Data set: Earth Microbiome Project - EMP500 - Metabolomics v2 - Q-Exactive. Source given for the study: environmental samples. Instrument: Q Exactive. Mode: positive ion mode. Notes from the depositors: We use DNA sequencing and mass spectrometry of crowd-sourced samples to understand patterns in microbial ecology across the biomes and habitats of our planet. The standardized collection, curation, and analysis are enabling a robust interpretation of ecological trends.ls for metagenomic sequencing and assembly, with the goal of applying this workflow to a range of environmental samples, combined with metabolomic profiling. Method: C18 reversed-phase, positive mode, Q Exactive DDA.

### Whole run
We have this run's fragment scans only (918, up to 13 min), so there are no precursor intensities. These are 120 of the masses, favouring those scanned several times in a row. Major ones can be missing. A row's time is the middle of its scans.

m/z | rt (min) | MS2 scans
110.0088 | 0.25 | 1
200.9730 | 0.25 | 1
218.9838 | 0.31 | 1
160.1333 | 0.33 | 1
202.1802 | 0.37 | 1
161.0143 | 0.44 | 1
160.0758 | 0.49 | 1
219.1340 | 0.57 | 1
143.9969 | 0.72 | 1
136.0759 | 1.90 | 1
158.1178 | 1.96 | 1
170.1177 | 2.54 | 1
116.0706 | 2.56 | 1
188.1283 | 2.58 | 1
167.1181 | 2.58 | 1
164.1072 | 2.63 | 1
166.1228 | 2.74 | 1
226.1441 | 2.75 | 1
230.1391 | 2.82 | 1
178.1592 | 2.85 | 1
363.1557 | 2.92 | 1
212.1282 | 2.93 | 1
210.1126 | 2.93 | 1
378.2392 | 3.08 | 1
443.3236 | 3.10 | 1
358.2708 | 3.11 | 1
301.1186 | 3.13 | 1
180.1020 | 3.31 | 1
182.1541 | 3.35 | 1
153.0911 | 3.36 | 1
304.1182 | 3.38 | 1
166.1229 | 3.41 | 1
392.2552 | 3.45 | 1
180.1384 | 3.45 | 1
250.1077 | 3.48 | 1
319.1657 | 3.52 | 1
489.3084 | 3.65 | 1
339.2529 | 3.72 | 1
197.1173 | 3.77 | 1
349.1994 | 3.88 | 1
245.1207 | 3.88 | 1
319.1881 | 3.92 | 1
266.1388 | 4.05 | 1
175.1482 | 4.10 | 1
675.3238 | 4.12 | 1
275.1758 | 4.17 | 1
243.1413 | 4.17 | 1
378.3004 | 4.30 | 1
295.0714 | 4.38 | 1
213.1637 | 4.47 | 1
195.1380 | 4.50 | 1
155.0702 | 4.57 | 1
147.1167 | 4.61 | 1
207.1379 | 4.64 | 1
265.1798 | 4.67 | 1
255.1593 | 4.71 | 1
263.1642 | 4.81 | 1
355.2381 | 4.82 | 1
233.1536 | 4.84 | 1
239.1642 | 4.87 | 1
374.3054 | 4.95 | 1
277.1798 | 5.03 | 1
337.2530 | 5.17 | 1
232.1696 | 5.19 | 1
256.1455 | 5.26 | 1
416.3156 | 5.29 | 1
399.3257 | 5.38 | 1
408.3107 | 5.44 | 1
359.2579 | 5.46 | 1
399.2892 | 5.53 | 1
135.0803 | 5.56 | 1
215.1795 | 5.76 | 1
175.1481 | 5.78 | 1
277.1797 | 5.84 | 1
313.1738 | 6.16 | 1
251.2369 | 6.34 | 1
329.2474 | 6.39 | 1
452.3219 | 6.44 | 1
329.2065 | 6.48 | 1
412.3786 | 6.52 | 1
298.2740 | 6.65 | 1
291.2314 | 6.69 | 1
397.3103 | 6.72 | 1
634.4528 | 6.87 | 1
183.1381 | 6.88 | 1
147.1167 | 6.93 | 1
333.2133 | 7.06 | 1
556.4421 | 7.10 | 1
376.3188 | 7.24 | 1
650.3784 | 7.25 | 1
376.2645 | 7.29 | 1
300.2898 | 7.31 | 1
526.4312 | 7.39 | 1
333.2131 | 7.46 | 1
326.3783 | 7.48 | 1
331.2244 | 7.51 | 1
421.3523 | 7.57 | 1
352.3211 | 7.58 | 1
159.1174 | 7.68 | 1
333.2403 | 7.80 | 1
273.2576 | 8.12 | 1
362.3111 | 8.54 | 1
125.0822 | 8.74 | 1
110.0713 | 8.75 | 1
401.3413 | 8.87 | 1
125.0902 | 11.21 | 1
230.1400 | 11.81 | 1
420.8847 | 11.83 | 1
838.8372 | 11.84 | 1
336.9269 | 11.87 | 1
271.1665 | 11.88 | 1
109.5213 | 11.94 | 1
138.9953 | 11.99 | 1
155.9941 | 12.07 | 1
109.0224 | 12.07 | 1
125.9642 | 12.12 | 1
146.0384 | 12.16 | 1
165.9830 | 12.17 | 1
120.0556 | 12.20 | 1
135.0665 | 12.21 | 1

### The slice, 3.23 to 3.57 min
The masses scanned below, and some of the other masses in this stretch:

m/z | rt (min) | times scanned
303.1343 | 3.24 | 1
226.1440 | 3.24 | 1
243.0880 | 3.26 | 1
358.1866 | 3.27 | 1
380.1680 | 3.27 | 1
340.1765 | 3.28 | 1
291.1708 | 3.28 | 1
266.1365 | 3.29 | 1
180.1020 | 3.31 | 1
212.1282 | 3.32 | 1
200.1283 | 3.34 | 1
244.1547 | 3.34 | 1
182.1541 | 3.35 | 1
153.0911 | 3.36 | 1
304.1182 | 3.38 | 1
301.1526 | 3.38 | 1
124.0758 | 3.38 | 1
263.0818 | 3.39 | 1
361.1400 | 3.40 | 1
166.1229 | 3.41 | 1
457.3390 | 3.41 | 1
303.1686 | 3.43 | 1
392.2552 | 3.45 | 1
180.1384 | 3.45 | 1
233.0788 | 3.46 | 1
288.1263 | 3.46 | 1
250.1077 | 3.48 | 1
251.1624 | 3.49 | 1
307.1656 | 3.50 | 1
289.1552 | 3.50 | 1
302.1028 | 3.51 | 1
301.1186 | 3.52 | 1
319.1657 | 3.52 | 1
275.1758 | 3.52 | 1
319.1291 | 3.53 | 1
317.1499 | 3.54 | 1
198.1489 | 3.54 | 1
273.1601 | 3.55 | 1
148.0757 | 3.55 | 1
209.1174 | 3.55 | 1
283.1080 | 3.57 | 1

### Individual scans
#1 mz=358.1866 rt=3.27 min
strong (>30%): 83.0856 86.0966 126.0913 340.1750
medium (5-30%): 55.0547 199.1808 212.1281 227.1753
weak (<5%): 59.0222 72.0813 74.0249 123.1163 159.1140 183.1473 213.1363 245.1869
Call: Tentative composition C17H28NO7+. This ion alone may not settle the call. (p = 0.74).
Fragment ions: 340.1750: C17H26NO6+ loss of H2O; 212.1281: C11H18NO3+; 126.0913: C7H12NO+; 86.0966: C5H12N+; 83.0856: C6H11+; 55.0547: C4H7+

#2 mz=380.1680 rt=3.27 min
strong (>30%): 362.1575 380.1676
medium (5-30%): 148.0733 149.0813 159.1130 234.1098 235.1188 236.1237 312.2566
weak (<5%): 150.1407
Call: Losses from the precursor: H2O to 362.1575, C6H10O4 to 234.1098. Small ions: 159.1130 C7H15N2O2+, 149.0813 C6H13O4+. Tentative formulas, best first: C15H22N7O5+, score 0.42. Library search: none.

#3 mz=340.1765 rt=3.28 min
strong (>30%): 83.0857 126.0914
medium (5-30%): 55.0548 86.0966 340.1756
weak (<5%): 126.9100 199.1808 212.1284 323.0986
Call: Tentative composition C17H26NO6+. (p = 0.86).
Fragment ions: 340.1756: C17H26NO6+ (precursor); 212.1284: C11H18NO3+; 126.0914: C7H12NO+; 86.0966: C5H12N+; 83.0857: C6H11+; 55.0548: C4H7+

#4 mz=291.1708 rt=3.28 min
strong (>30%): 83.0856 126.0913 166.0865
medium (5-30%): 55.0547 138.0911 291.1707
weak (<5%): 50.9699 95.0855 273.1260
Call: Tentative composition C16H23N2O3+. (p = 0.68).
Fragment ions: 291.1707: C16H23N2O3+ (precursor); 166.0865: C9H12NO2+; 138.0911: C8H12NO+; 126.0913: C7H12NO+; 83.0856: C6H11+; 55.0547: C4H7+

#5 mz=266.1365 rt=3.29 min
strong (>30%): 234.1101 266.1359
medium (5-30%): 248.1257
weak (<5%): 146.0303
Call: Tentative composition C12H21NNaO4+. (p = 0.89).
Fragment ions: 266.1359: C12H21NNaO4+ (precursor); 248.1257: C12H19NNaO3+ loss of H2O; 234.1101: C11H17NNaO3+ loss of CH4O

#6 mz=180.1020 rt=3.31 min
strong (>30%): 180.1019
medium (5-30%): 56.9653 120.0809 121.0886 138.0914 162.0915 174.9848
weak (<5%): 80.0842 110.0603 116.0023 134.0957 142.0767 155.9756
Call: Composition C10H14NO2+; not identified further. (p = 0.99).
Fragment ions: 180.1019: C10H14NO2+ (precursor); 162.0915: C10H12NO+ loss of H2O; 138.0914: C8H12NO+ loss of C2H2O; 134.0957: C9H12N+ loss of CH2O2; 121.0886: C8H11N+•; 120.0809: C8H10N+ loss of C2H4O2; 110.0603: C6H8NO+ loss of C4H6O

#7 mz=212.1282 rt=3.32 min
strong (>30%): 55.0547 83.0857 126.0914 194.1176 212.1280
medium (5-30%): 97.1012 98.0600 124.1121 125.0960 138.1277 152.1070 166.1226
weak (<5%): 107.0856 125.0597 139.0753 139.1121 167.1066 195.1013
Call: Composition C11H18NO3+; not identified further. (p = 1.00).
Fragment ions: 212.1280: C11H18NO3+ (precursor); 194.1176: C11H16NO2+ loss of H2O; 167.1066: C10H15O2+ loss of CH3NO; 166.1226: C10H16NO+ loss of CH2O2; 152.1070: C9H14NO+ loss of C2H4O2; 138.1277: C9H16N+ loss of C2H2O3; 126.0914: C7H12NO+ loss of C4H6O2; 125.0960: C8H13O+ loss of C3H5NO2; 124.1121: C8H14N+ loss of C3H4O3; 98.0600: C5H8NO+; 97.1012: C7H13+; 83.0857: C6H11+; 55.0547: C4H7+

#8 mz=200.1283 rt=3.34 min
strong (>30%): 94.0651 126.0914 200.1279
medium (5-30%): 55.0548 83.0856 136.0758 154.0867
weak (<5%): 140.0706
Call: Composition C10H18NO3+; not identified further. (p = 1.00).
Fragment ions: 200.1279: C10H18NO3+ (precursor); 154.0867: C8H12NO2+ loss of C2H6O; 136.0758: C8H10NO+; 126.0914: C7H12NO+ loss of C3H6O2; 94.0651: C6H8N+; 83.0856: C6H11+; 55.0548: C4H7+

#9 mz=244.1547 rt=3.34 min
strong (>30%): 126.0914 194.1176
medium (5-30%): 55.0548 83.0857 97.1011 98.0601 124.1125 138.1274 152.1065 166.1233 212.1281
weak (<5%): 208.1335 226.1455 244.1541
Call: Composition C12H22NO4+; not identified further. (p = 0.99).
Fragment ions: 244.1541: C12H22NO4+ (precursor); 212.1281: C11H18NO3+ loss of CH4O; 208.1335: C12H18NO2+ loss of 2 H2O; 194.1176: C11H16NO2+; 166.1233: C10H16NO+ loss of C2H6O3; 152.1065: C9H14NO+ loss of C3H8O3; 138.1274: C9H16N+; 126.0914: C7H12NO+; 124.1125: C8H14N+; 98.0601: C5H8NO+; 97.1011: C7H13+; 83.0857: C6H11+; 55.0548: C4H7+

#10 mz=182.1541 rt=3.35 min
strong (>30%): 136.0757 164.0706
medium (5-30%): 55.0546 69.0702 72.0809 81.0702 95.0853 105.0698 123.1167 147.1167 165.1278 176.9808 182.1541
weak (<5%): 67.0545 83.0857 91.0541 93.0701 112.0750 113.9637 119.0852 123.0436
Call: Tentative composition C11H20NO+. Much of the strong signal is not assigned to this ion.

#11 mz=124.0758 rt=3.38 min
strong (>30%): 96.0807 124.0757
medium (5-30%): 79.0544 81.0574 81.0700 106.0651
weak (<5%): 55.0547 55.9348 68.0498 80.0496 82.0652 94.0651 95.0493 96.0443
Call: Composition C7H10NO+; not identified further. (p = 0.99).
Fragment ions: 124.0757: C7H10NO+ (precursor); 106.0651: C7H8N+ loss of H2O; 96.0807: C6H10N+ loss of CO; 94.0651: C6H8N+ loss of CH2O; 81.0700: C6H9+ loss of HNCO; 80.0496: C5H6N+ loss of C2H4O; 79.0544: C6H7+ loss of CH3NO

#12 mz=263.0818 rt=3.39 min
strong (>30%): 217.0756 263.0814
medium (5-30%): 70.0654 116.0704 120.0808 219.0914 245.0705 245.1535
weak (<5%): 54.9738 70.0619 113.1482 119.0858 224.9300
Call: Likely formula C16H10N2O2 ([M+H]+, ion C16H11N2O2+).

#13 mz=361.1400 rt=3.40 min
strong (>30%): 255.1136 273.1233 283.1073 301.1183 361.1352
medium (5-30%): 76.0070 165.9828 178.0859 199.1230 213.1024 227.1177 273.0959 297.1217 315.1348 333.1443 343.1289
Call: Likely formula C18H20N2O6 ([M+H]+, ion C18H21N2O6+). (p = 0.96).
Fragment ions: 343.1289: C18H19N2O5+ loss of H2O; 333.1443: C17H21N2O5+ loss of CO; 315.1348: C17H19N2O4+ loss of CH2O2; 301.1183: C16H17N2O4+ loss of C2H4O2; 283.1073: C16H15N2O3+ loss of C2H6O3; 273.1233: C15H17N2O3+ loss of C3H4O3; 255.1136: C15H15N2O2+; 227.1177: C14H15N2O+; 213.1024: C13H13N2O+; 199.1230: C13H15N2+; 178.0859: C10H12NO2+
Ranked candidates for C18H20N2O6 [M+H]+: CC1=C(CCC(=O)O)C(=Cc2[nH]c(C=O)c(C)c2CCC(=O)O)NC1=O (in silico) (9%); Cc1c(-c2[nH]c(C=O)c(CCC(=O)O)c2C)[nH]c(C=O)c1CCC(=O)O (in silico) (3%); Cc1c(C=O)[nH]c(-c2[nH]c(C=O)c(C)c2CCC(=O)O)c1CCC(=O)O (in silico) (3%); something else (85%)

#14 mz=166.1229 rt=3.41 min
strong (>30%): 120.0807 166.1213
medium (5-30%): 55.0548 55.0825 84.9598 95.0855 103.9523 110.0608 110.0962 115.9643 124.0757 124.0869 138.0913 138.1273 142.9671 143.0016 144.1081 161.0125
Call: Tentative composition C10H16NO+. (p = 0.65).
Fragment ions: 166.1213: C10H16NO+ (precursor); 138.1273: C9H16N+ loss of CO; 138.0913: C8H12NO+ loss of C2H4; 124.0757: C7H10NO+ loss of C3H6; 120.0807: C8H10N+ loss of C2H6O; 110.0962: C7H12N+ loss of C3H4O; 110.0608: C6H8NO+ loss of C4H8; 95.0855: C7H11+ loss of C3H5NO; 55.0548: C4H7+

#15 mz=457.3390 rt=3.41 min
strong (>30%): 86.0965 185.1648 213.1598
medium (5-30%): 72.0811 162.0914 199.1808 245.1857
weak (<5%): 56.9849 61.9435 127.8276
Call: Composition C23H45N4O5+; not identified further. (p = 1.00).
Fragment ions: 245.1857: C12H25N2O3+; 213.1598: C11H21N2O2+; 199.1808: C11H23N2O+; 185.1648: C10H21N2O+; 162.0914: C10H12NO+; 86.0965: C5H12N+; 72.0811: C4H10N+

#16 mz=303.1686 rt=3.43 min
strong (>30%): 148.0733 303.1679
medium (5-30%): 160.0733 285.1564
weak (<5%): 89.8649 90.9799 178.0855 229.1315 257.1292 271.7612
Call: Tentative composition C13H19N8O+. This scan alone may not settle the call.

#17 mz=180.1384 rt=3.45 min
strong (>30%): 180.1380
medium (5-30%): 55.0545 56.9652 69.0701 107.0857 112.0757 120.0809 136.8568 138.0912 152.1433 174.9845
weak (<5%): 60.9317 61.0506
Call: Composition C11H18NO+; not identified further. (p = 0.95).
Fragment ions: 180.1380: C11H18NO+ (precursor); 152.1433: C10H18N+ loss of CO; 138.0912: C8H12NO+ loss of C3H6; 120.0809: C8H10N+ loss of C3H8O; 112.0757: C6H10NO+ loss of C5H8; 107.0857: C8H11+ loss of C3H7NO; 69.0701: C5H9+; 55.0545: C4H7+

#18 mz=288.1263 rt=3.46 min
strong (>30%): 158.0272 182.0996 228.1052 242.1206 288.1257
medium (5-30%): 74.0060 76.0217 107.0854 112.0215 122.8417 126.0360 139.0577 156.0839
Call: Tentative composition C13H22NO4S+. (p = 0.74).
Fragment ions: 288.1257: C13H22NO4S+ (precursor); 242.1206: C12H20NO2S+ loss of CH2O2; 228.1052: C11H18NO2S+ loss of C2H4O2; 182.0996: C10H16NS+; 158.0272: C6H8NO2S+; 156.0839: C8H14NS+; 139.0577: C8H11S+; 112.0215: C5H6NS+; 107.0854: C8H11+; 76.0217: C2H6NS+; 74.0060: C2H4NS+

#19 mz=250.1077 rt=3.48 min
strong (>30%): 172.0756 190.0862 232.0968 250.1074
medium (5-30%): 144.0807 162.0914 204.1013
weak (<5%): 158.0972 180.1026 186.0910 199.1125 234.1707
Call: Composition C13H16NO4+; not identified further. (p = 0.98).
Fragment ions: 250.1074: C13H16NO4+ (precursor); 232.0968: C13H14NO3+ loss of H2O; 204.1013: C12H14NO2+ loss of CH2O2; 190.0862: C11H12NO2+ loss of C2H4O2; 180.1026: C10H14NO2+ loss of C3H2O2; 172.0756: C11H10NO+ loss of C2H6O3; 162.0914: C10H12NO+ loss of C3H4O3; 144.0807: C10H10N+

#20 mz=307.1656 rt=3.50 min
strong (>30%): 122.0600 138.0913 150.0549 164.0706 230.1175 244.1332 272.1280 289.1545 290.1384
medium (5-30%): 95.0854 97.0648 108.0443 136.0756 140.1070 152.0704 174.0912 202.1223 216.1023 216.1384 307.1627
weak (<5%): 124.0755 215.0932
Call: Composition C16H23N2O4+; not identified further. (p = 0.98).
Fragment ions: 307.1627: C16H23N2O4+ (precursor); 290.1384: C16H20NO4+ loss of NH3; 289.1545: C16H21N2O3+ loss of H2O; 272.1280: C16H18NO3+ loss of H2O + NH3; 244.1332: C15H18NO2+ loss of CH5NO2; 230.1175: C14H16NO2+ loss of C2H7NO2; 216.1384: C14H18NO+ loss of C2H5NO3; 216.1023: C13H14NO2+ loss of C3H9NO2; 202.1223: C13H16NO+; 174.0912: C11H12NO+; 164.0706: C9H10NO2+; 152.0704: C8H10NO2+; 150.0549: C8H8NO2+; 140.1070: C8H14NO+; 138.0913: C8H12NO+; 136.0756: C8H10NO+; 124.0755: C7H10NO+; 122.0600: C7H8NO+; 108.0443: C6H6NO+; 97.0648: C6H9O+; 95.0854: C7H11+

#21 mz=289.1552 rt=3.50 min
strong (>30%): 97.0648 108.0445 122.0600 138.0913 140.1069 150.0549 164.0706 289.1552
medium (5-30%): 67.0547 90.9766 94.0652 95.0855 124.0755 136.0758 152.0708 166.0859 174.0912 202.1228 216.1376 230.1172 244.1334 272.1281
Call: Composition C16H21N2O3+; not identified further. (p = 0.99).
Fragment ions: 289.1552: C16H21N2O3+ (precursor); 272.1281: C16H18NO3+ loss of NH3; 244.1334: C15H18NO2+ loss of CH3NO; 230.1172: C14H16NO2+ loss of C2H5NO; 216.1376: C14H18NO+ loss of C2H3NO2; 202.1228: C13H16NO+ loss of C3H5NO2; 174.0912: C11H12NO+; 166.0859: C9H12NO2+; 164.0706: C9H10NO2+; 152.0708: C8H10NO2+; 150.0549: C8H8NO2+; 140.1069: C8H14NO+; 138.0913: C8H12NO+; 136.0758: C8H10NO+; 124.0755: C7H10NO+; 122.0600: C7H8NO+; 108.0445: C6H6NO+; 97.0648: C6H9O+; 95.0855: C7H11+; 94.0652: C6H8N+; 67.0547: C5H7+

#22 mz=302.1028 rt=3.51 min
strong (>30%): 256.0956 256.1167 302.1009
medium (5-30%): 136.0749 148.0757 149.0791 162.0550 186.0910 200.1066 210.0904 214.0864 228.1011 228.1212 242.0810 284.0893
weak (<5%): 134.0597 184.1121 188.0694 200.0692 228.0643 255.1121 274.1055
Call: Tentative composition C16H16NO5+.

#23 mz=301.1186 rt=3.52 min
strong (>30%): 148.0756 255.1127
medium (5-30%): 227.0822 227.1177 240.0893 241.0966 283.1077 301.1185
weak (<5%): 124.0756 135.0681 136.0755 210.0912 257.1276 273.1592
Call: Likely formula C16H16N2O4 ([M+H]+, ion C16H17N2O4+). (p = 0.88).
Fragment ions: 301.1185: C16H17N2O4+ (precursor); 283.1077: C16H15N2O3+ loss of H2O; 255.1127: C15H15N2O2+ loss of CH2O2; 241.0966: C14H13N2O2+ loss of C2H4O2; 227.1177: C14H15N2O+ loss of C2H2O3; 227.0822: C13H11N2O2+ loss of C3H6O2; 148.0756: C9H10NO+; 124.0756: C7H10NO+

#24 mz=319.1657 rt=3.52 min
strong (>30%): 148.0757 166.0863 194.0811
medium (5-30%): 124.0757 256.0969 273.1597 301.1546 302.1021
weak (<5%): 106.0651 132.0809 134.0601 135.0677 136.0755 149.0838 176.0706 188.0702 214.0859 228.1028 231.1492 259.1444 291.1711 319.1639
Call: Likely formula C17H22N2O4 ([M+H]+, ion C17H23N2O4+). (p = 0.95).
Fragment ions: 319.1639: C17H23N2O4+ (precursor); 301.1546: C17H21N2O3+ loss of H2O; 273.1597: C16H21N2O2+ loss of CH2O2; 256.0969: C15H14NO3+; 231.1492: C14H19N2O+ loss of C3H4O3; 194.0811: C10H12NO3+; 166.0863: C9H12NO2+; 148.0757: C9H10NO+; 124.0757: C7H10NO+

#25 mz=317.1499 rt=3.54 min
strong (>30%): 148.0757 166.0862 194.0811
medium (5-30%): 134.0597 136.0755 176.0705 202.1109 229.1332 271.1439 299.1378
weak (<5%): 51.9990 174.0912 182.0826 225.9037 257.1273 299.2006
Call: Composition C17H21N2O4+; not identified further. (p = 0.99).
Fragment ions: 271.1439: C16H19N2O2+ loss of CH2O2; 229.1332: C14H17N2O+ loss of C3H4O3; 194.0811: C10H12NO3+; 176.0705: C10H10NO2+; 166.0862: C9H12NO2+; 148.0757: C9H10NO+; 136.0755: C8H10NO+; 134.0597: C8H8NO+

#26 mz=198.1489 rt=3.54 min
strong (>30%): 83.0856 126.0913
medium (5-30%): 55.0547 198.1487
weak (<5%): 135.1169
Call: Composition C11H20NO2+; not identified further. (p = 1.00).
Fragment ions: 198.1487: C11H20NO2+ (precursor); 126.0913: C7H12NO+ loss of C4H8O; 83.0856: C6H11+; 55.0547: C4H7+

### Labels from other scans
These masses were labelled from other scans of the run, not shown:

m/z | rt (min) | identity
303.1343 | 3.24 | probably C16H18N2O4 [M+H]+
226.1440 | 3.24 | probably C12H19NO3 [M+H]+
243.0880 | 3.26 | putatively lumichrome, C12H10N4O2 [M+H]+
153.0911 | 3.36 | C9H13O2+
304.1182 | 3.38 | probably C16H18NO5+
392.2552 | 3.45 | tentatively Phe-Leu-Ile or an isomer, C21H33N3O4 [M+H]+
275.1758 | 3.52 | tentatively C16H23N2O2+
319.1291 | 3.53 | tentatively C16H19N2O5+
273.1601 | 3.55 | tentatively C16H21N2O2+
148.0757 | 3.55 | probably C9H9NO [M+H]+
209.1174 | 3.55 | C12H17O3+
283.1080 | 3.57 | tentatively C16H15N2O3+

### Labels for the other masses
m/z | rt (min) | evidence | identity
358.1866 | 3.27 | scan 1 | tentatively C17H28NO7+
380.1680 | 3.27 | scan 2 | not assigned
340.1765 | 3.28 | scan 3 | tentatively C17H26NO6+
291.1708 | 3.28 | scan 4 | tentatively C16H23N2O3+
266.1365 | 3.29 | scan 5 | tentatively C12H21NNaO4+
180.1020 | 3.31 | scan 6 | C10H14NO2+
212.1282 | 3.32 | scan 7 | C11H18NO3+
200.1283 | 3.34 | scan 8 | C10H18NO3+
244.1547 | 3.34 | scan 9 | C12H22NO4+
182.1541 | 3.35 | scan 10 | tentatively C11H20NO+ (the spectrum may be mixed)
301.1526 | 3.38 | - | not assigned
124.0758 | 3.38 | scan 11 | C7H10NO+
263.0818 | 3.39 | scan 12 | probably C16H10N2O2 [M+H]+
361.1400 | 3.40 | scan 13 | probably C18H20N2O6 [M+H]+
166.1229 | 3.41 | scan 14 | tentatively C10H16NO+
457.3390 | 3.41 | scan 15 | C23H45N4O5+
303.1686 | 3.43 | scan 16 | tentatively C13H19N8O+
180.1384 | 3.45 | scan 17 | C11H18NO+
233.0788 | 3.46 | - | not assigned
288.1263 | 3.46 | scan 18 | tentatively C13H22NO4S+
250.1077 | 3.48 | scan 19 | C13H16NO4+
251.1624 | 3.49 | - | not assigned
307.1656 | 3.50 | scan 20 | C16H23N2O4+
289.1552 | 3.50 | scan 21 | C16H21N2O3+
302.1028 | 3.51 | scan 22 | tentatively C16H16NO5+
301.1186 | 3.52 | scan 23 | probably C16H16N2O4 [M+H]+
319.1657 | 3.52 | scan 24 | probably C17H22N2O4 [M+H]+
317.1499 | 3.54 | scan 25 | C17H21N2O4+
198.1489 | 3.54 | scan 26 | C11H20NO2+